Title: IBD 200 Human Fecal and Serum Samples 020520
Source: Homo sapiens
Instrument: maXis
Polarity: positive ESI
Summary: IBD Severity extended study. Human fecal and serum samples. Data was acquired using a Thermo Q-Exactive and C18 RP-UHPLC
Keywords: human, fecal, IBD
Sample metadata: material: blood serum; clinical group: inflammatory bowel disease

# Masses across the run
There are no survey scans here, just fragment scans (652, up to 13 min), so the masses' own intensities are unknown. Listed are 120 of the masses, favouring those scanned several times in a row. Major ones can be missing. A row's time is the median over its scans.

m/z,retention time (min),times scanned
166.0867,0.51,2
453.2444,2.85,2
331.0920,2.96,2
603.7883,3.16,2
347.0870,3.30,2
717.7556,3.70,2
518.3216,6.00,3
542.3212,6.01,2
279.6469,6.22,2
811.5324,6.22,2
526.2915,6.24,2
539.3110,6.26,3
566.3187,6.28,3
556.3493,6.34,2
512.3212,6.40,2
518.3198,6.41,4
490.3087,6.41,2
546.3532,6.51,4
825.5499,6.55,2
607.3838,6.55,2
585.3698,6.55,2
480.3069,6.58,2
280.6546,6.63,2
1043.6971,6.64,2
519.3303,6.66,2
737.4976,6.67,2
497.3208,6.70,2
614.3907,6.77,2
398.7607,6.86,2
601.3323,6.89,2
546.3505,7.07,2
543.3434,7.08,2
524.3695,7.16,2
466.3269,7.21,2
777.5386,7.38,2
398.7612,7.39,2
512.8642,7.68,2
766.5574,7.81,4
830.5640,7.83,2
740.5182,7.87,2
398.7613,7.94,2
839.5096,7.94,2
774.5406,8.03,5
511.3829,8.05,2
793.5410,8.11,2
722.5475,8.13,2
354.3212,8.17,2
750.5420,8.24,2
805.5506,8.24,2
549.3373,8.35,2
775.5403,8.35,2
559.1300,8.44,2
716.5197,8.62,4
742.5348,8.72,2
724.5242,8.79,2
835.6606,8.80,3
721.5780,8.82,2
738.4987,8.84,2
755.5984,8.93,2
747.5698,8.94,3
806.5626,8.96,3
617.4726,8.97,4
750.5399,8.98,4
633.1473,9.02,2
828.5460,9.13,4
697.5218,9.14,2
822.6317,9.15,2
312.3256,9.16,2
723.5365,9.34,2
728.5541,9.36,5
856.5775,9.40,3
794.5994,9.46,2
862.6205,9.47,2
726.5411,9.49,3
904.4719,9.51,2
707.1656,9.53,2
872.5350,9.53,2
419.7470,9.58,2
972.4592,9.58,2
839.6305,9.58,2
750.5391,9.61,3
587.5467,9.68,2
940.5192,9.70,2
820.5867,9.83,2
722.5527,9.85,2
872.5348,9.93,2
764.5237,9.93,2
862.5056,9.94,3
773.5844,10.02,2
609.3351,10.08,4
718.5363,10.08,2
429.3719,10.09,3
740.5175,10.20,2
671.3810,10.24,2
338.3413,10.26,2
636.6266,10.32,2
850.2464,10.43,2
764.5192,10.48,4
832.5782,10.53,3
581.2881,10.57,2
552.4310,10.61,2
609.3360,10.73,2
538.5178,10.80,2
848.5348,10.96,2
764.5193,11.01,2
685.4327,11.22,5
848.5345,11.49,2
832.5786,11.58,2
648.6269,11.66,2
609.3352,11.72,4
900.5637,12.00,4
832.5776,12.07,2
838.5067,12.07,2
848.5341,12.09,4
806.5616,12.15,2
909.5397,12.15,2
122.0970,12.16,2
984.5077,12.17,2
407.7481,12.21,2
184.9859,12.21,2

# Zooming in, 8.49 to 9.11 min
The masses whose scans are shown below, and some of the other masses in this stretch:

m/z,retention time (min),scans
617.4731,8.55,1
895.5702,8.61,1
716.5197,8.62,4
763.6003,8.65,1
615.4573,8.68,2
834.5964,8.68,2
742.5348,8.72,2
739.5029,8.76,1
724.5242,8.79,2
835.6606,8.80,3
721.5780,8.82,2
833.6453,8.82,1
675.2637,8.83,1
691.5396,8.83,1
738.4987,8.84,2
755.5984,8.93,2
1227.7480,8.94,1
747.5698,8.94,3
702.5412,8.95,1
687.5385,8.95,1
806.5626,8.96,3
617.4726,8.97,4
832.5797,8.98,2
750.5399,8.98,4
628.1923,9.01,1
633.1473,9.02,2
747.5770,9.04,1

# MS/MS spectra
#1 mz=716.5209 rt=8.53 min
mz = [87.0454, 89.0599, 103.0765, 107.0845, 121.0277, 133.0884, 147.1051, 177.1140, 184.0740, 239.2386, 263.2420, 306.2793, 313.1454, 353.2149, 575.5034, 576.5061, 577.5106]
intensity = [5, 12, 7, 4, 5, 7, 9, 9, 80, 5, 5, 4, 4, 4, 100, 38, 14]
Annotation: The ion is C39H75NO8P+.
Annotated peaks:
  87.0454 C4H7O2+
  103.0765 C5H11O2+
  239.2386 C16H31O+
  306.2793 C20H36NO+

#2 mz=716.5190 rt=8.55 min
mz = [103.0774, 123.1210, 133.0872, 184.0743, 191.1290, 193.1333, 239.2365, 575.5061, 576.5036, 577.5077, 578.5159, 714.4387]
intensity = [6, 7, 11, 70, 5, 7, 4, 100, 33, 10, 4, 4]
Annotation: The ion is C39H75NO8P+.
Annotated peaks:
  103.0774 C5H11O2+
  191.1290 C9H19O4+
  575.5061 C37H67O4+
  576.5036 C36H66NO4+

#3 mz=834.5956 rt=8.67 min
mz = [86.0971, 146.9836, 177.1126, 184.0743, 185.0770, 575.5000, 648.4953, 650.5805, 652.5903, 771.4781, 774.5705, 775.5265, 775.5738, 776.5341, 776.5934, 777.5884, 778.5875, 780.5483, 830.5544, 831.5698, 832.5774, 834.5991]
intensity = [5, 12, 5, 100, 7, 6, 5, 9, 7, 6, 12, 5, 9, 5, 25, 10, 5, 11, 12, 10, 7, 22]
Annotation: Likely the lipid PC 40:6 (C48H84NO8P, [M+H]+).
Annotated peaks:
  86.0971 C5H12N+
  775.5738 C46H80O7P+ loss of C2H5NO
  776.5341 C44H75NO8P+ loss of C4H10
  777.5884 C46H82O7P+ loss of C2H3NO
  778.5875 C45H81NO7P+ loss of C3H4O
  834.5991 precursor

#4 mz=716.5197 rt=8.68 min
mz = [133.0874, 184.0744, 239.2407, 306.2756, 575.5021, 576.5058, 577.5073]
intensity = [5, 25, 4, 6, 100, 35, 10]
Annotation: The ion is C39H75NO8P+.
Annotated peaks:
  239.2407 C16H31O+

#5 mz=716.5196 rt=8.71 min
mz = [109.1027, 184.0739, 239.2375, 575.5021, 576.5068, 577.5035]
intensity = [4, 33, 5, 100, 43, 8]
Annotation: The ion is C39H75NO8P+.
Annotated peaks:
  109.1027 C8H13+
  239.2375 C16H31O+

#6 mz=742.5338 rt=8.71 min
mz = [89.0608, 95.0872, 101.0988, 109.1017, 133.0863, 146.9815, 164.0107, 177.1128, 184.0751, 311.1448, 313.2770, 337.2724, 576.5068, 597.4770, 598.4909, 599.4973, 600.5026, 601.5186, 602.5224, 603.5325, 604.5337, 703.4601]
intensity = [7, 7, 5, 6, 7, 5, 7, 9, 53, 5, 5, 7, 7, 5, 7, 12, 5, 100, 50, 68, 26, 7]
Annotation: The ion is C41H77NO8P+.
Annotated peaks:
  95.0872 C7H11+
  109.1017 C8H13+
  164.0107 C4H7NO4P+
  313.2770 C19H37O3+
  576.5068 C36H66NO4+

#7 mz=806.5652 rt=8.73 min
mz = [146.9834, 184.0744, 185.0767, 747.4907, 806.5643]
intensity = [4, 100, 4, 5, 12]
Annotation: Likely formula C46H80NO8P ([M+H]+, ion C46H81NO8P+).

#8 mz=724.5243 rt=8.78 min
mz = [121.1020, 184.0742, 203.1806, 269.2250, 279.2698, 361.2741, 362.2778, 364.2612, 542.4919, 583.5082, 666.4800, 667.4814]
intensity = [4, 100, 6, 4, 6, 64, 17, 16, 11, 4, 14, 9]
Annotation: The ion is C41H75NO7P+. Likely class: Glycerophospholipids.
Annotated peaks:
  121.1020 C9H13+
  203.1806 C15H23+
  279.2698 C19H35O+
  361.2741 C23H37O3+
  364.2612 C18H39NO4P+
  667.4814 C38H68O7P+ loss of C3H7N

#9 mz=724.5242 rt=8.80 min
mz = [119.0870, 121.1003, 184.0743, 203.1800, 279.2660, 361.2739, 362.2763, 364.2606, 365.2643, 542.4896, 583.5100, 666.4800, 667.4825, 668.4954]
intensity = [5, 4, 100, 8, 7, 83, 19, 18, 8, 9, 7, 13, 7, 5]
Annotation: The ion is C41H75NO7P+.
Annotated peaks:
  119.0870 C9H11+
  203.1800 C15H23+
  361.2739 C23H37O3+
  583.5100 C39H67O3+

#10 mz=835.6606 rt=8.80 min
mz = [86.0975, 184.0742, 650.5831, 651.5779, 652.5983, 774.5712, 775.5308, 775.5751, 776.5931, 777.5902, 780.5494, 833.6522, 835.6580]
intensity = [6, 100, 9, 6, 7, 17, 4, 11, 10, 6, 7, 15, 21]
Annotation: Ion formula probably C47H93N2NaO6P+. Likely class: Sphingolipids.
Annotated peaks:
  86.0975 C5H12N+
  776.5931 C44H84NNaO6P+ loss of C3H9N
  777.5902 C43H83N2NaO6P+ loss of C4H10

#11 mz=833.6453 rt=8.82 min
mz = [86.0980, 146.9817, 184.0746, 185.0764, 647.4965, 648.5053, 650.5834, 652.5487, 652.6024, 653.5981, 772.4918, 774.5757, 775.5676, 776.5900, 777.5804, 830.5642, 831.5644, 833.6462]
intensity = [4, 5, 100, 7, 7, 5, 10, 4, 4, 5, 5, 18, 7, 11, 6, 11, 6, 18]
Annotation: Ion formula probably C47H91N2NaO6P+. This scan alone may not settle the call.
Annotated peaks:
  86.0980 C5H12N+
  647.4965 C36H69N2NaO4P+

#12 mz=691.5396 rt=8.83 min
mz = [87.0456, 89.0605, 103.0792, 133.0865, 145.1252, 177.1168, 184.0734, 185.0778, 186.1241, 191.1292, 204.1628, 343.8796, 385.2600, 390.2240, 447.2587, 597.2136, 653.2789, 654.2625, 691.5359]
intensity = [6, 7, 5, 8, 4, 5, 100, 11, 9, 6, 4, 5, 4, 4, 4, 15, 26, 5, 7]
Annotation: By mass alone: 89.0605 C4H9O2+, 87.0456 C4H7O2+.

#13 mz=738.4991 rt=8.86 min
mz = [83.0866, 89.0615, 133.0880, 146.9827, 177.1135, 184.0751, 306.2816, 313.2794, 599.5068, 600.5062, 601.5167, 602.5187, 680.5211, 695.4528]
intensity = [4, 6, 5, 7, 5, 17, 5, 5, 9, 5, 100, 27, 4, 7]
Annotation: Ion formula probably C41H73NO8P+.
Annotated peaks:
  83.0866 C6H11+
  306.2816 C20H36NO+
  599.5068 C39H67O4+
  600.5062 C38H66NO4+

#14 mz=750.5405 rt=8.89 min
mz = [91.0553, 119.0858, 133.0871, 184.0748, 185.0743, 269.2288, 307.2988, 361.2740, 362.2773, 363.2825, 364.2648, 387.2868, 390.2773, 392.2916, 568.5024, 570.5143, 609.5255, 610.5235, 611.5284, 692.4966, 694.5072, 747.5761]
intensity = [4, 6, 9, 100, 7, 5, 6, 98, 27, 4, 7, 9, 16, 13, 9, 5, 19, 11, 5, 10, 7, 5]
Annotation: The ion is C43H77NO7P+.
Annotated peaks:
  91.0553 C7H7+
  119.0858 C9H11+
  269.2288 C20H29+
  361.2740 C23H37O3+
  390.2773 C20H41NO4P+

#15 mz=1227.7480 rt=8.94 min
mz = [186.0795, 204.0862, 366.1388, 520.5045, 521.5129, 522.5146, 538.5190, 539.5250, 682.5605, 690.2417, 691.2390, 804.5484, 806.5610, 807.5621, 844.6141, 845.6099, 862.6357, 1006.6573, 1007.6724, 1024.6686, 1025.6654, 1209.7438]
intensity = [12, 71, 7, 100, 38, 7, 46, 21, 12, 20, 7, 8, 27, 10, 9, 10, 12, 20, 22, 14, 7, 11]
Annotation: The ion is C60H111N2O23+. Much of the strong signal is not assigned to this ion.

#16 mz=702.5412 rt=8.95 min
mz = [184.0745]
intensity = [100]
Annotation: Ion formula probably C39H77NO7P+.

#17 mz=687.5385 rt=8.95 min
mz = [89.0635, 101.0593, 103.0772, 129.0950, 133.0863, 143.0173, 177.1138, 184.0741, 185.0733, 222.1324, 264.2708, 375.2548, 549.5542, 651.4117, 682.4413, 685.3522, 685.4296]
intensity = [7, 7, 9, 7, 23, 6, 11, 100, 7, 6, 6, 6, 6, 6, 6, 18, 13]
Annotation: Fragments are those of a sphingomyelin. Mass fits SM 33:2;O2, C38H75N2O6P, as [M+H]+. Only the total of carbons and double bonds is known.
Annotated peaks:
  101.0593 C5H9O2+
  103.0772 C5H11O2+
  264.2708 C18H34N+

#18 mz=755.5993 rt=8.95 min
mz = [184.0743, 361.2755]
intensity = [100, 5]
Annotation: SM 38:3;O2, C43H83N2O6P, [M+H]+; sphingomyelin by its class-specific fragments. Only the total of carbons and double bonds is known.

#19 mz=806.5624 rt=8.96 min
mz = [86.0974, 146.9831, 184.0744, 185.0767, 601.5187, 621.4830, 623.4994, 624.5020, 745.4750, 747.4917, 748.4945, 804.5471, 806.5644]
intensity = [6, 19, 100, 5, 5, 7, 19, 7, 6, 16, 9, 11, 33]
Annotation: Likely formula C46H80NO8P ([M+H]+, ion C46H81NO8P+). Likely class: Glycerophospholipids.
Annotated peaks:
  86.0974 C5H12N+
  748.4945 C42H71NO8P+ loss of C4H10

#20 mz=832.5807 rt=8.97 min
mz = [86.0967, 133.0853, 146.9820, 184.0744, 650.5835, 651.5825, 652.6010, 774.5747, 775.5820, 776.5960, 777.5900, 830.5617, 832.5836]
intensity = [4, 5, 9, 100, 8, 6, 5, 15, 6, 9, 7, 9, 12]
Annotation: Likely the lipid PC 40:7 (C48H82NO8P, [M+H]+). This scan alone may not settle the call.
Annotated peaks:
  86.0967 C5H12N+
  651.5825 C44H75O3+
  776.5960 C46H83NO6P+ loss of C2O2
  777.5900 C46H82O7P+ loss of C2HNO
  832.5836 precursor

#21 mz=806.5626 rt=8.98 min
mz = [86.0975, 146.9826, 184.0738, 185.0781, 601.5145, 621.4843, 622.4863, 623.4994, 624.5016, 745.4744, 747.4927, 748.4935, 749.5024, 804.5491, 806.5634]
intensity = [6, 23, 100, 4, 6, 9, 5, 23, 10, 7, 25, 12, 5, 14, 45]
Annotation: The ion is C46H81NO8P+. Likely class: Glycerophospholipids.
Annotated peaks:
  86.0975 C5H12N+

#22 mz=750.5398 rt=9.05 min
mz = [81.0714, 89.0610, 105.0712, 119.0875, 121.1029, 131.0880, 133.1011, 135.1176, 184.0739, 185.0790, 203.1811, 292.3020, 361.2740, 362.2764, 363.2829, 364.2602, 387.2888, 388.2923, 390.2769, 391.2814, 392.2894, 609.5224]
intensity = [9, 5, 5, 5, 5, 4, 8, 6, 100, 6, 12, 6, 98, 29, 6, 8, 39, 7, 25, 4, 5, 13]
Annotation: The ion is C43H77NO7P+. Likely class: Glycerophospholipids.
Annotated peaks:
  81.0714 C6H9+
  105.0712 C8H9+
  119.0875 C9H11+
  121.1029 C9H13+
  131.0880 C10H11+
  133.1011 C10H13+
  135.1176 C10H15+
  203.1811 C15H23+
  292.3020 C20H38N+
  361.2740 C23H37O3+
  390.2769 C20H41NO4P+

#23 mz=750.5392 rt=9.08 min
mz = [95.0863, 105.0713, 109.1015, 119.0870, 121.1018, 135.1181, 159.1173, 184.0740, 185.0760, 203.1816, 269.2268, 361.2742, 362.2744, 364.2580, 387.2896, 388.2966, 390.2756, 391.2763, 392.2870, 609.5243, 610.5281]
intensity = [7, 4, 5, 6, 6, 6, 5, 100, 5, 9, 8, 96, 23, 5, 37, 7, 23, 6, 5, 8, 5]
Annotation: The ion is C43H77NO7P+.
Annotated peaks:
  95.0863 C7H11+
  105.0713 C8H9+
  109.1015 C8H13+
  119.0870 C9H11+
  121.1018 C9H13+
  135.1181 C10H15+
  159.1173 C12H15+
  203.1816 C15H23+
  269.2268 C20H29+
  361.2742 C23H37O3+
  362.2744 C22H36NO3+
  387.2896 C25H39O3+

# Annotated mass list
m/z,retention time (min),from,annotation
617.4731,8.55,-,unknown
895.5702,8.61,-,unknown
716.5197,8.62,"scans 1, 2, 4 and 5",C39H75NO8P+
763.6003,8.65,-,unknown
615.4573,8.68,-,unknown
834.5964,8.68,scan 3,"likely PC 40:6, C48H84NO8P [M+H]+"
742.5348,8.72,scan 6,C41H77NO8P+
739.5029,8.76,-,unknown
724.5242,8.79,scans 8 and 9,C41H75NO7P+
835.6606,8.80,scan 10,tentatively C47H93N2NaO6P+
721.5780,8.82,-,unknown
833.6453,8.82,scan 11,tentatively C47H91N2NaO6P+
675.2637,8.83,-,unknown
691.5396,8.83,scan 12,unknown
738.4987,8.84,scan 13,tentatively C41H73NO8P+
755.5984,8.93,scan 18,"SM 38:3;O2, C43H83N2O6P [M+H]+"
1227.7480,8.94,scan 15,probably C60H111N2O23+ (the spectrum may be mixed)
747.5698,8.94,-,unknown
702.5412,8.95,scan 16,tentatively C39H77NO7P+
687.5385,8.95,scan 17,"SM 33:2;O2, C38H75N2O6P [M+H]+"
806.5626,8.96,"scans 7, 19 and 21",probably C46H80NO8P [M+H]+
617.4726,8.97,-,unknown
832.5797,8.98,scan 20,"likely PC 40:7, C48H82NO8P [M+H]+"
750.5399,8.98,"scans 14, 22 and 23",C43H77NO7P+
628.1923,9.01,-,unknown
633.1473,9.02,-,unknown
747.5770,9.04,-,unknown